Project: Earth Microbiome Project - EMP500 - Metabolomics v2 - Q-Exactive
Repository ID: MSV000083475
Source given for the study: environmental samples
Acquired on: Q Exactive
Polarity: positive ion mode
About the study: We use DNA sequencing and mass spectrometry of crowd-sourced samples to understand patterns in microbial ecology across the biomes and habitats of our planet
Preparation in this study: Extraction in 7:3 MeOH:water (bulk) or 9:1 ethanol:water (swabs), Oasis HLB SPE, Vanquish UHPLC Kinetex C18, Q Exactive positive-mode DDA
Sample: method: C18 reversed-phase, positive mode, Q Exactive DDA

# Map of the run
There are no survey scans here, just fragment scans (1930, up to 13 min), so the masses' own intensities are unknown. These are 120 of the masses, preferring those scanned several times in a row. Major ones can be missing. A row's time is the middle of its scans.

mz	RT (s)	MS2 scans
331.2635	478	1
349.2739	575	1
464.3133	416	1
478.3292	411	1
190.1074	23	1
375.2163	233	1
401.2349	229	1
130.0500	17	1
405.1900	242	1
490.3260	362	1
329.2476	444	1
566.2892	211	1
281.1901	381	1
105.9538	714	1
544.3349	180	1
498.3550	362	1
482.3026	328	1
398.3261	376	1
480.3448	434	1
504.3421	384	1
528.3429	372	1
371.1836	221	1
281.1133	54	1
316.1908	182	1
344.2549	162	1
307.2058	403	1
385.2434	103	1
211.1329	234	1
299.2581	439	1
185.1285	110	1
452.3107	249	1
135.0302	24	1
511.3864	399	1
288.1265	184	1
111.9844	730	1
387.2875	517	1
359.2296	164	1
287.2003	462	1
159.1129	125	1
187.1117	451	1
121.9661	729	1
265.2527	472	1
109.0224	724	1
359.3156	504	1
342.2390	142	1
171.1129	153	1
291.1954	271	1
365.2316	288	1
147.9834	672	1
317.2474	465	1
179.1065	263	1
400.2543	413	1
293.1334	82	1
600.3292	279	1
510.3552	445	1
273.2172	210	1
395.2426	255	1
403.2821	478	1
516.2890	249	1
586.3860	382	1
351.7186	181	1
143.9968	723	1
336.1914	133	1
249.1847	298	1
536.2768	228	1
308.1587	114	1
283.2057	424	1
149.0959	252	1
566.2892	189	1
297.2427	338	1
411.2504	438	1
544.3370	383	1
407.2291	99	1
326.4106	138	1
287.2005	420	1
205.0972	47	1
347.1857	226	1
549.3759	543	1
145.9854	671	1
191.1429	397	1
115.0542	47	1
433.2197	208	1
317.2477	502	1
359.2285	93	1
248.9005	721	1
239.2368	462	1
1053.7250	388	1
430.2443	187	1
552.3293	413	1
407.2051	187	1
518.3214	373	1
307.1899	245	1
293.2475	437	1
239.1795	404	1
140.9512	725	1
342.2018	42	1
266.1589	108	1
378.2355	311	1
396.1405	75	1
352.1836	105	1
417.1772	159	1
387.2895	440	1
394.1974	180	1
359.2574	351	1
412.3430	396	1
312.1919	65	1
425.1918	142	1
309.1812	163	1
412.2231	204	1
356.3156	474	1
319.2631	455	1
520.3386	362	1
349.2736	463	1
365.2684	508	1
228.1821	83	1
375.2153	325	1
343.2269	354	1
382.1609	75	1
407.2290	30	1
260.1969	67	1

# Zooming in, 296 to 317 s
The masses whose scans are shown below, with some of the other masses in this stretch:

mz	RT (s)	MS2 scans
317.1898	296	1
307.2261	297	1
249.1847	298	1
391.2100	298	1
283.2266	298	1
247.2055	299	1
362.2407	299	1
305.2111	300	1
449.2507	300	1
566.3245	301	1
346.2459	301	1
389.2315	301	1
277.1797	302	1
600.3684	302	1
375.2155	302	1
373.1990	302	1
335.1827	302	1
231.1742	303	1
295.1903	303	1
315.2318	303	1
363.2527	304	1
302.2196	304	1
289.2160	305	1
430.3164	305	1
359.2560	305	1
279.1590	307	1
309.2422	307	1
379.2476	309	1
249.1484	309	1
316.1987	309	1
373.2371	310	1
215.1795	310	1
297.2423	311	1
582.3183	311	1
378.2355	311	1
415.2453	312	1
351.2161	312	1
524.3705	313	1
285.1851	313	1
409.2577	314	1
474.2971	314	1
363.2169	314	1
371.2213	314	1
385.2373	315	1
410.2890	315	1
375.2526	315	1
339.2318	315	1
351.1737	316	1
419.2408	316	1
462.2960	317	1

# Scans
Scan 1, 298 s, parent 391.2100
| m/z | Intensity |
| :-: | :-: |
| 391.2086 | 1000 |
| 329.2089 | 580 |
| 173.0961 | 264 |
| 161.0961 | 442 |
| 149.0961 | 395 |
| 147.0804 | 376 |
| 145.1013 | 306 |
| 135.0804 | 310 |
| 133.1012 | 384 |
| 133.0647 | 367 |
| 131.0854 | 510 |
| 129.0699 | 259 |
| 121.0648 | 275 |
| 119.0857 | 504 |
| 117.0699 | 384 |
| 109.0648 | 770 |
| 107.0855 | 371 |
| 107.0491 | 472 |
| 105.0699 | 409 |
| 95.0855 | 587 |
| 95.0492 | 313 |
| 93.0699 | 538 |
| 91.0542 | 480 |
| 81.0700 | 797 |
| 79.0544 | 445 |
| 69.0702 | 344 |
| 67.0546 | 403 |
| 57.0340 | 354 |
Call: Likely formula C20H32O6 ([M+Na]+, ion C20H32NaO6+).
Peak assignments:
391.2086: precursor
329.2089: C19H30NaO3+ (loss of CH2O3)
173.0961: C12H13O+
161.0961: C11H13O+
149.0961: C10H13O+
147.0804: C10H11O+
145.1013: C11H13+
135.0804: C9H11O+
133.1012: C10H13+
133.0647: C9H9O+
131.0854: C10H11+
129.0699: C10H9+
121.0648: C8H9O+
119.0857: C9H11+
117.0699: C9H9+
109.0648: C7H9O+
107.0855: C8H11+
107.0491: C7H7O+
105.0699: C8H9+
95.0855: C7H11+
95.0492: C6H7O+
93.0699: C7H9+
91.0542: C7H7+
81.0700: C6H9+
79.0544: C6H7+
69.0702: C5H9+
67.0546: C5H7+
57.0340: C3H5O+

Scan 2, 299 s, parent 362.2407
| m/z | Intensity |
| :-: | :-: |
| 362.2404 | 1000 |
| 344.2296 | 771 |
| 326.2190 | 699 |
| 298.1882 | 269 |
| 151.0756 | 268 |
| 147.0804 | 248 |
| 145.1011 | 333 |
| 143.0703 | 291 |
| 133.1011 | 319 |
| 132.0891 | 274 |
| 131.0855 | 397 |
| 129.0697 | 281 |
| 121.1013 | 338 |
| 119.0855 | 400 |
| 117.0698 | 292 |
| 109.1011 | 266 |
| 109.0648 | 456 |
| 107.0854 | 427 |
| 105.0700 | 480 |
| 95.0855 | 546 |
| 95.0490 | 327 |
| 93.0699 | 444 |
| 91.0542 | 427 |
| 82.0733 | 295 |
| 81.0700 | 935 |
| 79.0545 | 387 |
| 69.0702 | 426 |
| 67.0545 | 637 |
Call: Likely formula C22H32O4 ([M+H]+, ion C22H33O4+). The selected precursor is its M+1 isotope peak.

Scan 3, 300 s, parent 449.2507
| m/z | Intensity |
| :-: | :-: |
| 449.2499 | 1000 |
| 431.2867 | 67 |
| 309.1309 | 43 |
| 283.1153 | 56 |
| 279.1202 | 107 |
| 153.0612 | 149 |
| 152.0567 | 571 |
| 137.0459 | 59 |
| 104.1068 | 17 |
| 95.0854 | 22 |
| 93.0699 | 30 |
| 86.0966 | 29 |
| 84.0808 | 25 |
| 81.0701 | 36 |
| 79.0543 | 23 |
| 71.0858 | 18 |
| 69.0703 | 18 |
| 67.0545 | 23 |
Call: Tentative composition C23H38NaO7+. This scan alone may not settle the call.

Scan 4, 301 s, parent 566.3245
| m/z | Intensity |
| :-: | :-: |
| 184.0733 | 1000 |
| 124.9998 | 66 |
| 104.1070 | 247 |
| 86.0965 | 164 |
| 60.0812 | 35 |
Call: A weak lead: PC 22:5, C30H50NO8P, [M+H-H2O]+.
Peak assignments:
184.0733: C5H15NO4P+
124.9998: C2H6O4P+
104.1070: C5H14NO+
86.0965: C5H12N+

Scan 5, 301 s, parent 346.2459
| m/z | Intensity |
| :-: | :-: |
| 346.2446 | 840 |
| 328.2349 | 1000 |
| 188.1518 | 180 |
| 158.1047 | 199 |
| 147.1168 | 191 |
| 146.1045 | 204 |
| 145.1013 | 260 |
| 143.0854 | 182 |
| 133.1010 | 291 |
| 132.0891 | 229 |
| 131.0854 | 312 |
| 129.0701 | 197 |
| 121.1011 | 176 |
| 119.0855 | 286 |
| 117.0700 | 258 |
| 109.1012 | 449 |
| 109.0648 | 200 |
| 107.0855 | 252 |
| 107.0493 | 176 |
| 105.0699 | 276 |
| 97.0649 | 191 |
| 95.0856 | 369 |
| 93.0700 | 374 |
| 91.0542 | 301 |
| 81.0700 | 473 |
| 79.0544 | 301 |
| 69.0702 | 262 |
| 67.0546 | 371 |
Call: Ion formula C22H33O3+; adduct and structure open. The selected precursor is its M+1 isotope peak.

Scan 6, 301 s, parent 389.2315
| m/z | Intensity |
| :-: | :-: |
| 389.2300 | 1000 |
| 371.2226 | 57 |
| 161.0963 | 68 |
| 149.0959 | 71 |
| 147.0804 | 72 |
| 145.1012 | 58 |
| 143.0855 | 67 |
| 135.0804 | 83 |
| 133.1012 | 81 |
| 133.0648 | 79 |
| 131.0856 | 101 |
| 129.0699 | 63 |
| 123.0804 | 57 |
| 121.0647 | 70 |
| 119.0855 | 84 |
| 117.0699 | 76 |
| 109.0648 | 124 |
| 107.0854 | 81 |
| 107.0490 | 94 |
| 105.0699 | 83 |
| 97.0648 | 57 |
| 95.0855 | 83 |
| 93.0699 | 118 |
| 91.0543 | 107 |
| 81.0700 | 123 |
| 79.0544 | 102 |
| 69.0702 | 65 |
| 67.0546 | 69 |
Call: Level 3: related to the [M+H]+ ion of Canrenoic acid, CC12CCC(=O)C=C1C=CC1C2CCC2(C)C1CCC2(O)CCC(=O)O, with +CH2O (+30.0106 Da). So [M+H]+ of C23H32O5. The formula is firmer than the structure.
Peak assignments:
389.2300: precursor
161.0963: C11H13O+
149.0959: C10H13O+
147.0804: C10H11O+
145.1012: C11H13+
143.0855: C11H11+
135.0804: C9H11O+
133.1012: C10H13+
133.0648: C9H9O+
131.0856: C10H11+
129.0699: C10H9+
123.0804: C8H11O+
121.0647: C8H9O+
119.0855: C9H11+
117.0699: C9H9+
109.0648: C7H9O+
107.0854: C8H11+
107.0490: C7H7O+
105.0699: C8H9+
97.0648: C6H9O+
95.0855: C7H11+
93.0699: C7H9+
91.0543: C7H7+
81.0700: C6H9+
79.0544: C6H7+
67.0546: C5H7+

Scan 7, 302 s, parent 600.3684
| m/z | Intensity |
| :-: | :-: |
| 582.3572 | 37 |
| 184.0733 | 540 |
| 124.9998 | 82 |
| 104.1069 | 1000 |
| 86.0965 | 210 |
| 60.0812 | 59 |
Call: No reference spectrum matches. Ranked ion formulas (unconfirmed): C38H50NO5+, score 0.88. If C38H50NO5+: assigned product ions: 104.1069 C5H14NO+, 86.0965 C5H12N+, 60.0812 C3H10N+.

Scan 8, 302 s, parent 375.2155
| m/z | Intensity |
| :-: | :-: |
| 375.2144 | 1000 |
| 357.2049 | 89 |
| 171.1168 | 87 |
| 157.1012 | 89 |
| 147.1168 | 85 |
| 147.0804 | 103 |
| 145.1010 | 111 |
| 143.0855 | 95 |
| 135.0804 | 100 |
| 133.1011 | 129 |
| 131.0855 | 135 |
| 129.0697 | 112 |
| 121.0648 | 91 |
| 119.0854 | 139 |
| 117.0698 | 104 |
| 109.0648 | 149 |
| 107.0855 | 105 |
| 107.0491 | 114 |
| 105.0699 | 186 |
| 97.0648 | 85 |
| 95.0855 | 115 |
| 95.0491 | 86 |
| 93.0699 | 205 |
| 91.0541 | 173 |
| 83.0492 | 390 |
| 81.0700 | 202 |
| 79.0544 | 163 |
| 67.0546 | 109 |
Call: Ion formula C22H31O5+; adduct and structure open.
Peak assignments:
375.2144: precursor
357.2049: C22H29O4+ (loss of H2O)
171.1168: C13H15+
157.1012: C12H13+
147.1168: C11H15+
147.0804: C10H11O+
145.1010: C11H13+
143.0855: C11H11+
135.0804: C9H11O+
133.1011: C10H13+
131.0855: C10H11+
129.0697: C10H9+
121.0648: C8H9O+
119.0854: C9H11+
117.0698: C9H9+
109.0648: C7H9O+
107.0855: C8H11+
107.0491: C7H7O+
105.0699: C8H9+
97.0648: C6H9O+
95.0855: C7H11+
95.0491: C6H7O+
93.0699: C7H9+
91.0541: C7H7+
83.0492: C5H7O+
81.0700: C6H9+
79.0544: C6H7+
67.0546: C5H7+

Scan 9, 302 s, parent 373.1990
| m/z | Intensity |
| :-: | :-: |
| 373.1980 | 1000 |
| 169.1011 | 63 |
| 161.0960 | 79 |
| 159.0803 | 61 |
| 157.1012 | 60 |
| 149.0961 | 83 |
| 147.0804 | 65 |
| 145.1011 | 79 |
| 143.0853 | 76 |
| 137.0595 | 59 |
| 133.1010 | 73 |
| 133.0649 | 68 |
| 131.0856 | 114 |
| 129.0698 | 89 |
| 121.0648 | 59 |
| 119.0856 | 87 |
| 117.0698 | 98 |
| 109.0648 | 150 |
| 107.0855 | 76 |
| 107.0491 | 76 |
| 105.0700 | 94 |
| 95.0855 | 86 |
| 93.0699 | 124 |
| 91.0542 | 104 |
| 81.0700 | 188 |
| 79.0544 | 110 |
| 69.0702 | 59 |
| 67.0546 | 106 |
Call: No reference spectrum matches. Ranked ion formulas (unconfirmed): C15H34O8P+, score 0.53; C20H30NaO5+, score 0.16. Top candidate: [M+H]+ of C15H33O8P. If C15H34O8P+: fragments: 169.1011 C13H13+, 161.0960 C11H13O+, 159.0803 C11H11O+, 157.1012 C12H13+, 149.0961 C10H13O+, 147.0804 C10H11O+, 145.1011 C11H13+, 143.0853 C11H11+, 137.0595 C8H9O2+, 133.1010 C10H13+, 133.0649 C9H9O+, 131.0856 C10H11+, 129.0698 C10H9+, 121.0648 C8H9O+, 119.0856 C9H11+, 117.0698 C9H9+, 109.0648 C7H9O+, 107.0855 C8H11+, 107.0491 C7H7O+, 105.0700 C8H9+, 95.0855 C7H11+, 93.0699 C7H9+, 91.0542 C7H7+, 81.0700 C6H9+, 79.0544 C6H7+, 69.0702 C5H9+, 67.0546 C5H7+.

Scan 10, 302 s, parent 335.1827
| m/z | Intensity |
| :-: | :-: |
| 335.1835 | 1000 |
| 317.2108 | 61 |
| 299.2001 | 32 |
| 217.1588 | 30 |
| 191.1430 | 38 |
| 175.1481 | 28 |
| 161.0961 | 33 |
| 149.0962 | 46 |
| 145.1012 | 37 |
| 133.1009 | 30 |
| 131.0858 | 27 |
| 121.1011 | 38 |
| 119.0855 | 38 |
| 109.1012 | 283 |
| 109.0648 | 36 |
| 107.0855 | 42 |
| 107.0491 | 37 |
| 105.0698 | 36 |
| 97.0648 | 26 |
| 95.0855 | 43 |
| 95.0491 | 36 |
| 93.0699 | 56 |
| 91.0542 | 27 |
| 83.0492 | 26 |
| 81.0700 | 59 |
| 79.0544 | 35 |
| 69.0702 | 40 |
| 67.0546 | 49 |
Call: Likely formula C17H28O5 ([M+Na]+, ion C17H28NaO5+).
Peak assignments:
335.1835: precursor
217.1588: C15H21O+
191.1430: C13H19O+
175.1481: C13H19+
161.0961: C11H13O+
149.0962: C10H13O+
145.1012: C11H13+
133.1009: C10H13+
131.0858: C10H11+
121.1011: C9H13+
119.0855: C9H11+
109.1012: C8H13+
109.0648: C7H9O+
107.0855: C8H11+
107.0491: C7H7O+
105.0698: C8H9+
97.0648: C6H9O+
95.0855: C7H11+
95.0491: C6H7O+
93.0699: C7H9+
91.0542: C7H7+
83.0492: C5H7O+
81.0700: C6H9+
79.0544: C6H7+
69.0702: C5H9+
67.0546: C5H7+

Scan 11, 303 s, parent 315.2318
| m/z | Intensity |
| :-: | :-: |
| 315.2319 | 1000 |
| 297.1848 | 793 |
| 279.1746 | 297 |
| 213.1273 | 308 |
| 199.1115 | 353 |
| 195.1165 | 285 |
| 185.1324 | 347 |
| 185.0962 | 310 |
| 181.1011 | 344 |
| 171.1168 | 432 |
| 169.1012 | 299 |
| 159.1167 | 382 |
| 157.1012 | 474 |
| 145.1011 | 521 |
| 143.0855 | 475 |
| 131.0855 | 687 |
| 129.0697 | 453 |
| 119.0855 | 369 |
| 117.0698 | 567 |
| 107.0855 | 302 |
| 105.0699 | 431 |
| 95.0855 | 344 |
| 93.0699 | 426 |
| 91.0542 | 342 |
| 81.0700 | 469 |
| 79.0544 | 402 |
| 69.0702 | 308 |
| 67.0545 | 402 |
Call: Ion formula C21H31O2+; adduct and structure open.
Peak assignments:
315.2319: precursor
213.1273: C15H17O+
199.1115: C14H15O+
185.1324: C14H17+
185.0962: C13H13O+
171.1168: C13H15+
169.1012: C13H13+
159.1167: C12H15+
157.1012: C12H13+
145.1011: C11H13+
143.0855: C11H11+
131.0855: C10H11+
129.0697: C10H9+
119.0855: C9H11+
117.0698: C9H9+
107.0855: C8H11+
105.0699: C8H9+
95.0855: C7H11+
93.0699: C7H9+
91.0542: C7H7+
81.0700: C6H9+
79.0544: C6H7+
69.0702: C5H9+
67.0545: C5H7+

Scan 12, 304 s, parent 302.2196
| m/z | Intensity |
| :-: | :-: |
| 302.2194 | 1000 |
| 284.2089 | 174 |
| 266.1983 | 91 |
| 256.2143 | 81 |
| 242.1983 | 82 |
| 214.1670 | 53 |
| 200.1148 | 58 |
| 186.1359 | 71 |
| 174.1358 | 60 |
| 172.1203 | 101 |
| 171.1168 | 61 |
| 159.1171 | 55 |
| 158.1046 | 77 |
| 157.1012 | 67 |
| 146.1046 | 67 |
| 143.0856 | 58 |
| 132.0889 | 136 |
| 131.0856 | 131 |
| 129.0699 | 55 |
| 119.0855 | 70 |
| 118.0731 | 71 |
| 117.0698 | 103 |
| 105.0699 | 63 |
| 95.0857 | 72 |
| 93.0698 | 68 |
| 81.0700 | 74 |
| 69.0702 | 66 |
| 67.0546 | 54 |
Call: Ion formula C20H29O2+; adduct and structure open. The selected precursor is its M+1 isotope peak.

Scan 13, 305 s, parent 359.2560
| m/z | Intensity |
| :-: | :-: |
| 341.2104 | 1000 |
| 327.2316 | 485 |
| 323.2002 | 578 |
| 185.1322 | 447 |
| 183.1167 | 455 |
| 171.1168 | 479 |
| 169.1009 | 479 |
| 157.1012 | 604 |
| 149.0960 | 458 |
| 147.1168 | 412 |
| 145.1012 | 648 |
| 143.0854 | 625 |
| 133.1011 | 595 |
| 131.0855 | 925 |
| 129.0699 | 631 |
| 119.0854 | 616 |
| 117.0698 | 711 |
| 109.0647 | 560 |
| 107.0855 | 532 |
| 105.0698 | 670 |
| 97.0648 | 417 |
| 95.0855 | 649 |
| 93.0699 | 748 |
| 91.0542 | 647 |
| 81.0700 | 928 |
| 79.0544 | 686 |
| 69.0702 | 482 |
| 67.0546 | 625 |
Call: Tentative composition C23H35O3+.
Peak assignments:
327.2316: C22H31O2+ (loss of CH4O)
185.1322: C14H17+
183.1167: C14H15+
171.1168: C13H15+
169.1009: C13H13+
157.1012: C12H13+
149.0960: C10H13O+
147.1168: C11H15+
145.1012: C11H13+
143.0854: C11H11+
133.1011: C10H13+
131.0855: C10H11+
129.0699: C10H9+
119.0854: C9H11+
117.0698: C9H9+
109.0647: C7H9O+
107.0855: C8H11+
105.0698: C8H9+
97.0648: C6H9O+
95.0855: C7H11+
93.0699: C7H9+
91.0542: C7H7+
81.0700: C6H9+
79.0544: C6H7+
69.0702: C5H9+
67.0546: C5H7+

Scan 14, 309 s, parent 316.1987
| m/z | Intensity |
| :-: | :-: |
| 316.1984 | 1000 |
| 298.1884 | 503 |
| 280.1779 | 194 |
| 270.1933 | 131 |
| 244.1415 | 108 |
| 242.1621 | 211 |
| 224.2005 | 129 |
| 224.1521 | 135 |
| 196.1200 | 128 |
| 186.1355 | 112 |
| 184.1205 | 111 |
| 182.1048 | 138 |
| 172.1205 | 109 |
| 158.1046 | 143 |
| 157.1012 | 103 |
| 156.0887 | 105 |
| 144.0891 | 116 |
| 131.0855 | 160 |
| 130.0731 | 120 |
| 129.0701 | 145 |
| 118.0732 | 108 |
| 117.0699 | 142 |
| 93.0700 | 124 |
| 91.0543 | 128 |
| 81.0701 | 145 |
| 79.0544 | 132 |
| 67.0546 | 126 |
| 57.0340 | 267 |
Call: Ion formula C20H27O3+; adduct and structure open. The selected precursor is its M+1 isotope peak.

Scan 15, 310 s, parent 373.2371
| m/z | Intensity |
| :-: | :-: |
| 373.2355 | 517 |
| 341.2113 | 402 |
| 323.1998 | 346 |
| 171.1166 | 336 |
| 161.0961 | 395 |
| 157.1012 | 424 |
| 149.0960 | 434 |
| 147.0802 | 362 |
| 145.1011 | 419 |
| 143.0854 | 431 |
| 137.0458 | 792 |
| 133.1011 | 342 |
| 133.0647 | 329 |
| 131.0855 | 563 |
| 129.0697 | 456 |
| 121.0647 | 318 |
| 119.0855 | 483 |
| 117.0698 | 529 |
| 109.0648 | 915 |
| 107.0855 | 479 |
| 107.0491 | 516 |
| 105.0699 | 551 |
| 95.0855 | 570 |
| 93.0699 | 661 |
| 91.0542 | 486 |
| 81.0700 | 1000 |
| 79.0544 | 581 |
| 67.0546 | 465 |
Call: Likely formula C23H32O4 ([M+H]+, ion C23H33O4+).
Peak assignments:
373.2355: precursor
341.2113: C22H29O3+ (loss of CH4O)
323.1998: C22H27O2+
171.1166: C13H15+
161.0961: C11H13O+
157.1012: C12H13+
149.0960: C10H13O+
147.0802: C10H11O+
145.1011: C11H13+
143.0854: C11H11+
133.1011: C10H13+
133.0647: C9H9O+
131.0855: C10H11+
129.0697: C10H9+
121.0647: C8H9O+
119.0855: C9H11+
117.0698: C9H9+
109.0648: C7H9O+
107.0855: C8H11+
107.0491: C7H7O+
105.0699: C8H9+
95.0855: C7H11+
93.0699: C7H9+
91.0542: C7H7+
81.0700: C6H9+
79.0544: C6H7+
67.0546: C5H7+
Possible structures for C23H32O4 [M+H]+ (probability):
0.08 Prorenoate, CC12CCC(=O)C=C1C1CC1C1C2CCC2(C)C1CCC2(O)CCC(=O)O
0.06 CCC=CCC(O)C=CC=CCC=CC=CC(C=O)CC=CCCOC=O
0.86 none of these

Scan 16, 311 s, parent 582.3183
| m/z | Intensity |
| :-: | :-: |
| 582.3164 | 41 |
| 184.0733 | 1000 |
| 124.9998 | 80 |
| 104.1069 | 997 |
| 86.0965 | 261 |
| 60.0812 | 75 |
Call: Tentative composition C30H49NO8P+. Class: Glycerophospholipids.
Peak assignments:
582.3164: precursor
184.0733: C5H15NO4P+
124.9998: C2H6O4P+
104.1069: C5H14NO+
86.0965: C5H12N+
60.0812: C3H10N+

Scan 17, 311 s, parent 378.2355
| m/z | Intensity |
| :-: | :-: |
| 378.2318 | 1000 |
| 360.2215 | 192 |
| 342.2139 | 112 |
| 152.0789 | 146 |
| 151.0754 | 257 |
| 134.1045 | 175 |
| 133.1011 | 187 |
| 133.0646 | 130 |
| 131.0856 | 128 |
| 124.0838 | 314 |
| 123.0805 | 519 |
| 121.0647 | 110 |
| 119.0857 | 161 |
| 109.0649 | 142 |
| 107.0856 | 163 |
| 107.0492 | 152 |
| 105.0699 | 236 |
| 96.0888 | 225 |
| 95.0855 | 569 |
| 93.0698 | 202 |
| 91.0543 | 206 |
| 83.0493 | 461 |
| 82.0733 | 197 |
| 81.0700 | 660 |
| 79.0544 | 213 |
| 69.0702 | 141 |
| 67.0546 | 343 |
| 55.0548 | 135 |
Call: Tentative composition C22H33O5+. The selected precursor is its M+1 isotope peak.

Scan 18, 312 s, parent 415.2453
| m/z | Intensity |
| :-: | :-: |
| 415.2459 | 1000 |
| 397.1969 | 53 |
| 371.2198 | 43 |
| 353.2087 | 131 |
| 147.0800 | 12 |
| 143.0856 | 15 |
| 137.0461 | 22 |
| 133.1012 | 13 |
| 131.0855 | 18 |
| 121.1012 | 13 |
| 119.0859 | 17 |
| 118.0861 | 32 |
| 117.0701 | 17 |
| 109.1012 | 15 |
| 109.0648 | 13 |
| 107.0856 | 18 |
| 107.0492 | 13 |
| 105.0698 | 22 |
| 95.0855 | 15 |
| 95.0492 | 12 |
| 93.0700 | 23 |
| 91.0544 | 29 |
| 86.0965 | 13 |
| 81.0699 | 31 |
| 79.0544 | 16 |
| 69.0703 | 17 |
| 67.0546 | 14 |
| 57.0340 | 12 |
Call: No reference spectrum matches. Formula: undetermined. By mass alone: 147.0800 C10H11O+, 143.0856 C11H11+, 137.0461 C5H5N4O+, 133.1012 C10H13+, 131.0855 C10H11+, 121.1012 C9H13+, 119.0859 C9H11+, 118.0861 C5H12NO2+, 117.0701 C9H9+, 109.1012 C8H13+, 109.0648 C7H9O+, 107.0856 C8H11+, 107.0492 C7H7O+, 105.0698 C8H9+, 95.0855 C7H11+, 95.0492 C6H7O+, 93.0700 C7H9+, 91.0544 C7H7+, 86.0965 C5H12N+, 81.0699 C6H9+, 79.0544 C6H7+, 69.0703 C5H9+, 67.0546 C5H7+, 57.0340 C3H5O+. Commonly read as 91.0544 (benzyl or tropylium), though other structures fit.

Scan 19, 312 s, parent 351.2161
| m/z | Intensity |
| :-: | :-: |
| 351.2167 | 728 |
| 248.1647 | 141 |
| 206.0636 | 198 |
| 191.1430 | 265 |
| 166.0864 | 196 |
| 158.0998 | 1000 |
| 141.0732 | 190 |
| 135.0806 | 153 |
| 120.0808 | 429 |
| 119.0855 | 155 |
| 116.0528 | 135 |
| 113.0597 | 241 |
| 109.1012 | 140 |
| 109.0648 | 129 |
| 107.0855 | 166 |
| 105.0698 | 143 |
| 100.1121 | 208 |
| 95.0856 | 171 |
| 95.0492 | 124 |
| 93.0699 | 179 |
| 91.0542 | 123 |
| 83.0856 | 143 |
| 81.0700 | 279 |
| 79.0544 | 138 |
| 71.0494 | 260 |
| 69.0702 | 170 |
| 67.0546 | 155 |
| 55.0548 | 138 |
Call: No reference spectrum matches. Formula: undetermined. By mass alone: 135.0806 C9H11O+, 120.0808 C8H10N+, 119.0855 C9H11+, 113.0597 C6H9O2+, 109.1012 C8H13+, 109.0648 C7H9O+, 107.0855 C8H11+, 105.0698 C8H9+, 100.1121 C6H14N+, 95.0856 C7H11+, 95.0492 C6H7O+, 93.0699 C7H9+, 91.0542 C7H7+, 83.0856 C6H11+, 81.0700 C6H9+, 79.0544 C6H7+, 71.0494 C4H7O+, 69.0702 C5H9+, 67.0546 C5H7+, 55.0548 C4H7+. Commonly read as 120.0808 (phenylalanine immonium), though other structures fit.

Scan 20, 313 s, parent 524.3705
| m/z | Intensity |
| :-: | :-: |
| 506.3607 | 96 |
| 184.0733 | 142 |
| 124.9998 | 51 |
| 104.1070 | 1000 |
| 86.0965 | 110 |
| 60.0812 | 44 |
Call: Ion formula C26H55NO7P+; adduct and structure open. Class: Glycerophospholipids.
Peak assignments:
506.3607: C26H53NO6P+ (loss of H2O)
184.0733: C5H15NO4P+
124.9998: C2H6O4P+
104.1070: C5H14NO+
86.0965: C5H12N+
60.0812: C3H10N+

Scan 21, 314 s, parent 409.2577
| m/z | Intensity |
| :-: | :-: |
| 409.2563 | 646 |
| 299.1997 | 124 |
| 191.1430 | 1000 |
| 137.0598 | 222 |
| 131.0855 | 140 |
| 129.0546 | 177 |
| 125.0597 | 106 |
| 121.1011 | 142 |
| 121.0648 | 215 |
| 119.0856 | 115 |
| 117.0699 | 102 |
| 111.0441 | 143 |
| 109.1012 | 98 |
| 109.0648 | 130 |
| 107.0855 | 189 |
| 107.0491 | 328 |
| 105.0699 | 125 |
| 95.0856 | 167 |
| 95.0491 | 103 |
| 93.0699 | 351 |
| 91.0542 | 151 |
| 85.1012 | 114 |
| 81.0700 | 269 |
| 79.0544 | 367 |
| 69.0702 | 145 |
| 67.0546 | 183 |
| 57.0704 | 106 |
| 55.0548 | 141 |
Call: Tentative composition C23H37O6+.
Peak assignments:
409.2563: precursor
299.1997: C20H27O2+
191.1430: C13H19O+
137.0598: C8H9O2+
131.0855: C10H11+
129.0546: C6H9O3+
125.0597: C7H9O2+
121.1011: C9H13+
121.0648: C8H9O+
119.0856: C9H11+
117.0699: C9H9+
111.0441: C6H7O2+
109.1012: C8H13+
109.0648: C7H9O+
107.0855: C8H11+
107.0491: C7H7O+
105.0699: C8H9+
95.0856: C7H11+
95.0491: C6H7O+
93.0699: C7H9+
91.0542: C7H7+
85.1012: C6H13+
81.0700: C6H9+
79.0544: C6H7+
69.0702: C5H9+
67.0546: C5H7+
57.0704: C4H9+
55.0548: C4H7+

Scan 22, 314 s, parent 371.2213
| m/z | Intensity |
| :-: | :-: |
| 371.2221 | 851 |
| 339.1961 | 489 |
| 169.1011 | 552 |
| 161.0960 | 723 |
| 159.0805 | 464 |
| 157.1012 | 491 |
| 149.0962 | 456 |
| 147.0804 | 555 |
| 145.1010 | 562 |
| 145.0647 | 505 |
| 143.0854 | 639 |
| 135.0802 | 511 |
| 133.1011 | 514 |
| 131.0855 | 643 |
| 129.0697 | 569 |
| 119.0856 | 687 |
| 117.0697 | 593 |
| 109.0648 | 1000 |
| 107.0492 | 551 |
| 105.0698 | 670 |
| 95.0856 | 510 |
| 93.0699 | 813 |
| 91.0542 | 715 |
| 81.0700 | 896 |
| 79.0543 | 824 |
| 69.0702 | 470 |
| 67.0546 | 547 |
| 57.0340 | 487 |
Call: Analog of Canrenoic acid (CC12CCC(=O)C=C1C=CC1C2CCC2(C)C1CCC2(O)CCC(=O)O); mass difference +12.0000, +C. Formula C23H30O4, [M+H]+. The scaffold is a hypothesis.
Peak assignments:
371.2221: precursor
169.1011: C13H13+
161.0960: C11H13O+
159.0805: C11H11O+
157.1012: C12H13+
149.0962: C10H13O+
147.0804: C10H11O+
145.1010: C11H13+
145.0647: C10H9O+
143.0854: C11H11+
135.0802: C9H11O+
133.1011: C10H13+
131.0855: C10H11+
129.0697: C10H9+
119.0856: C9H11+
117.0697: C9H9+
109.0648: C7H9O+
107.0492: C7H7O+
105.0698: C8H9+
95.0856: C7H11+
93.0699: C7H9+
91.0542: C7H7+
81.0700: C6H9+
79.0543: C6H7+
67.0546: C5H7+

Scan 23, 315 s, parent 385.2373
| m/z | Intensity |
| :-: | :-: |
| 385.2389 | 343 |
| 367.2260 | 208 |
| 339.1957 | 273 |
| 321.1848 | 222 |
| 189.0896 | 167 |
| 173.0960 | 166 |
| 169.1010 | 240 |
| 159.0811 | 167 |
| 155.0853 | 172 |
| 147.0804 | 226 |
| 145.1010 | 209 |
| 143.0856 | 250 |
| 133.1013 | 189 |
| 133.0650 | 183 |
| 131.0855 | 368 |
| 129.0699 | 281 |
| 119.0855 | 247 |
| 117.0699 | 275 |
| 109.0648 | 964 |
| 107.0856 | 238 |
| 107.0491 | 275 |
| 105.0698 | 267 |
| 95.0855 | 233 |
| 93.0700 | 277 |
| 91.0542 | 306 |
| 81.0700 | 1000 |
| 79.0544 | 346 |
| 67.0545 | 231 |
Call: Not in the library, but it fragments like Bufarenogin (CC12CCC(O)CC1CCC1C2C(=O)C(O)C2(C)C(c3ccc(=O)oc3)CCC12O) offset by -31.9898 = -O2. So [M+H]+ of C24H32O4. The scaffold is a hypothesis.
Peak assignments:
385.2389: precursor
367.2260: C24H31O3+ (loss of H2O)
173.0960: C12H13O+
169.1010: C13H13+
159.0811: C11H11O+
155.0853: C12H11+
147.0804: C10H11O+
145.1010: C11H13+
143.0856: C11H11+
133.1013: C10H13+
133.0650: C9H9O+
131.0855: C10H11+
129.0699: C10H9+
119.0855: C9H11+
117.0699: C9H9+
109.0648: C7H9O+
107.0856: C8H11+
107.0491: C7H7O+
105.0698: C8H9+
95.0855: C7H11+
93.0700: C7H9+
91.0542: C7H7+
81.0700: C6H9+
79.0544: C6H7+
67.0545: C5H7+

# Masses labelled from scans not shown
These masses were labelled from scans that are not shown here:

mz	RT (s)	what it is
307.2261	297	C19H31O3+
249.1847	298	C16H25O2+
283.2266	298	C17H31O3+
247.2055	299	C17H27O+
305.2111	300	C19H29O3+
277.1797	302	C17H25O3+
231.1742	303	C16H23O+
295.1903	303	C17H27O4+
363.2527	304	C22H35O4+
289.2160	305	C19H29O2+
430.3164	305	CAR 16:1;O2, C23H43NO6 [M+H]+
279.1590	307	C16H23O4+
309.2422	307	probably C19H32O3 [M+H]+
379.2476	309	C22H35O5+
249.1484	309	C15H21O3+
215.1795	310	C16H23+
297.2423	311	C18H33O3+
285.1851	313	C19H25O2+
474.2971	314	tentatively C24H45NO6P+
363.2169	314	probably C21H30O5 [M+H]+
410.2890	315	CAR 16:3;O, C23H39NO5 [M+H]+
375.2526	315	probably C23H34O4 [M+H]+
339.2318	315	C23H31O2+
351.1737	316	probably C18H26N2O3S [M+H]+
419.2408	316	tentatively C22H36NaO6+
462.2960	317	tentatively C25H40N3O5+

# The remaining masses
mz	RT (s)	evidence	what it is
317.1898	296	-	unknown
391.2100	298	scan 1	probably C20H32O6 [M+Na]+
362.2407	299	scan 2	perhaps an isotope peak of C22H33O4+
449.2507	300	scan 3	tentatively C23H38NaO7+
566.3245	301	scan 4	tentatively PC 22:5, C30H50NO8P [M+H-H2O]+
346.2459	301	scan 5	perhaps an isotope peak of C22H33O3+
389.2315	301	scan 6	probably C23H32O5 [M+H]+
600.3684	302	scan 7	unknown
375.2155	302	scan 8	C22H31O5+
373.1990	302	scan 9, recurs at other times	unknown (perhaps background, or a peak's tail)
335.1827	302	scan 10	probably C17H28O5 [M+Na]+
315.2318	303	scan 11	C21H31O2+
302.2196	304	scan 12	perhaps an isotope peak of C20H29O2+
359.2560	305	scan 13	tentatively C23H35O3+
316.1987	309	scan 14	perhaps an isotope peak of C20H27O3+
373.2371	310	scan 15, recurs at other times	probably C23H32O4 [M+H]+ (perhaps background, or a peak's tail)
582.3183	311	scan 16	tentatively C30H49NO8P+
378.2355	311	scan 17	perhaps an isotope peak of C22H33O5+
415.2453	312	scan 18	unknown
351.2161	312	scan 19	unknown
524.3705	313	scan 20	C26H55NO7P+
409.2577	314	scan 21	tentatively C23H37O6+
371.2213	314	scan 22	probably C23H30O4 [M+H]+
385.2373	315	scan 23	probably C24H32O4 [M+H]+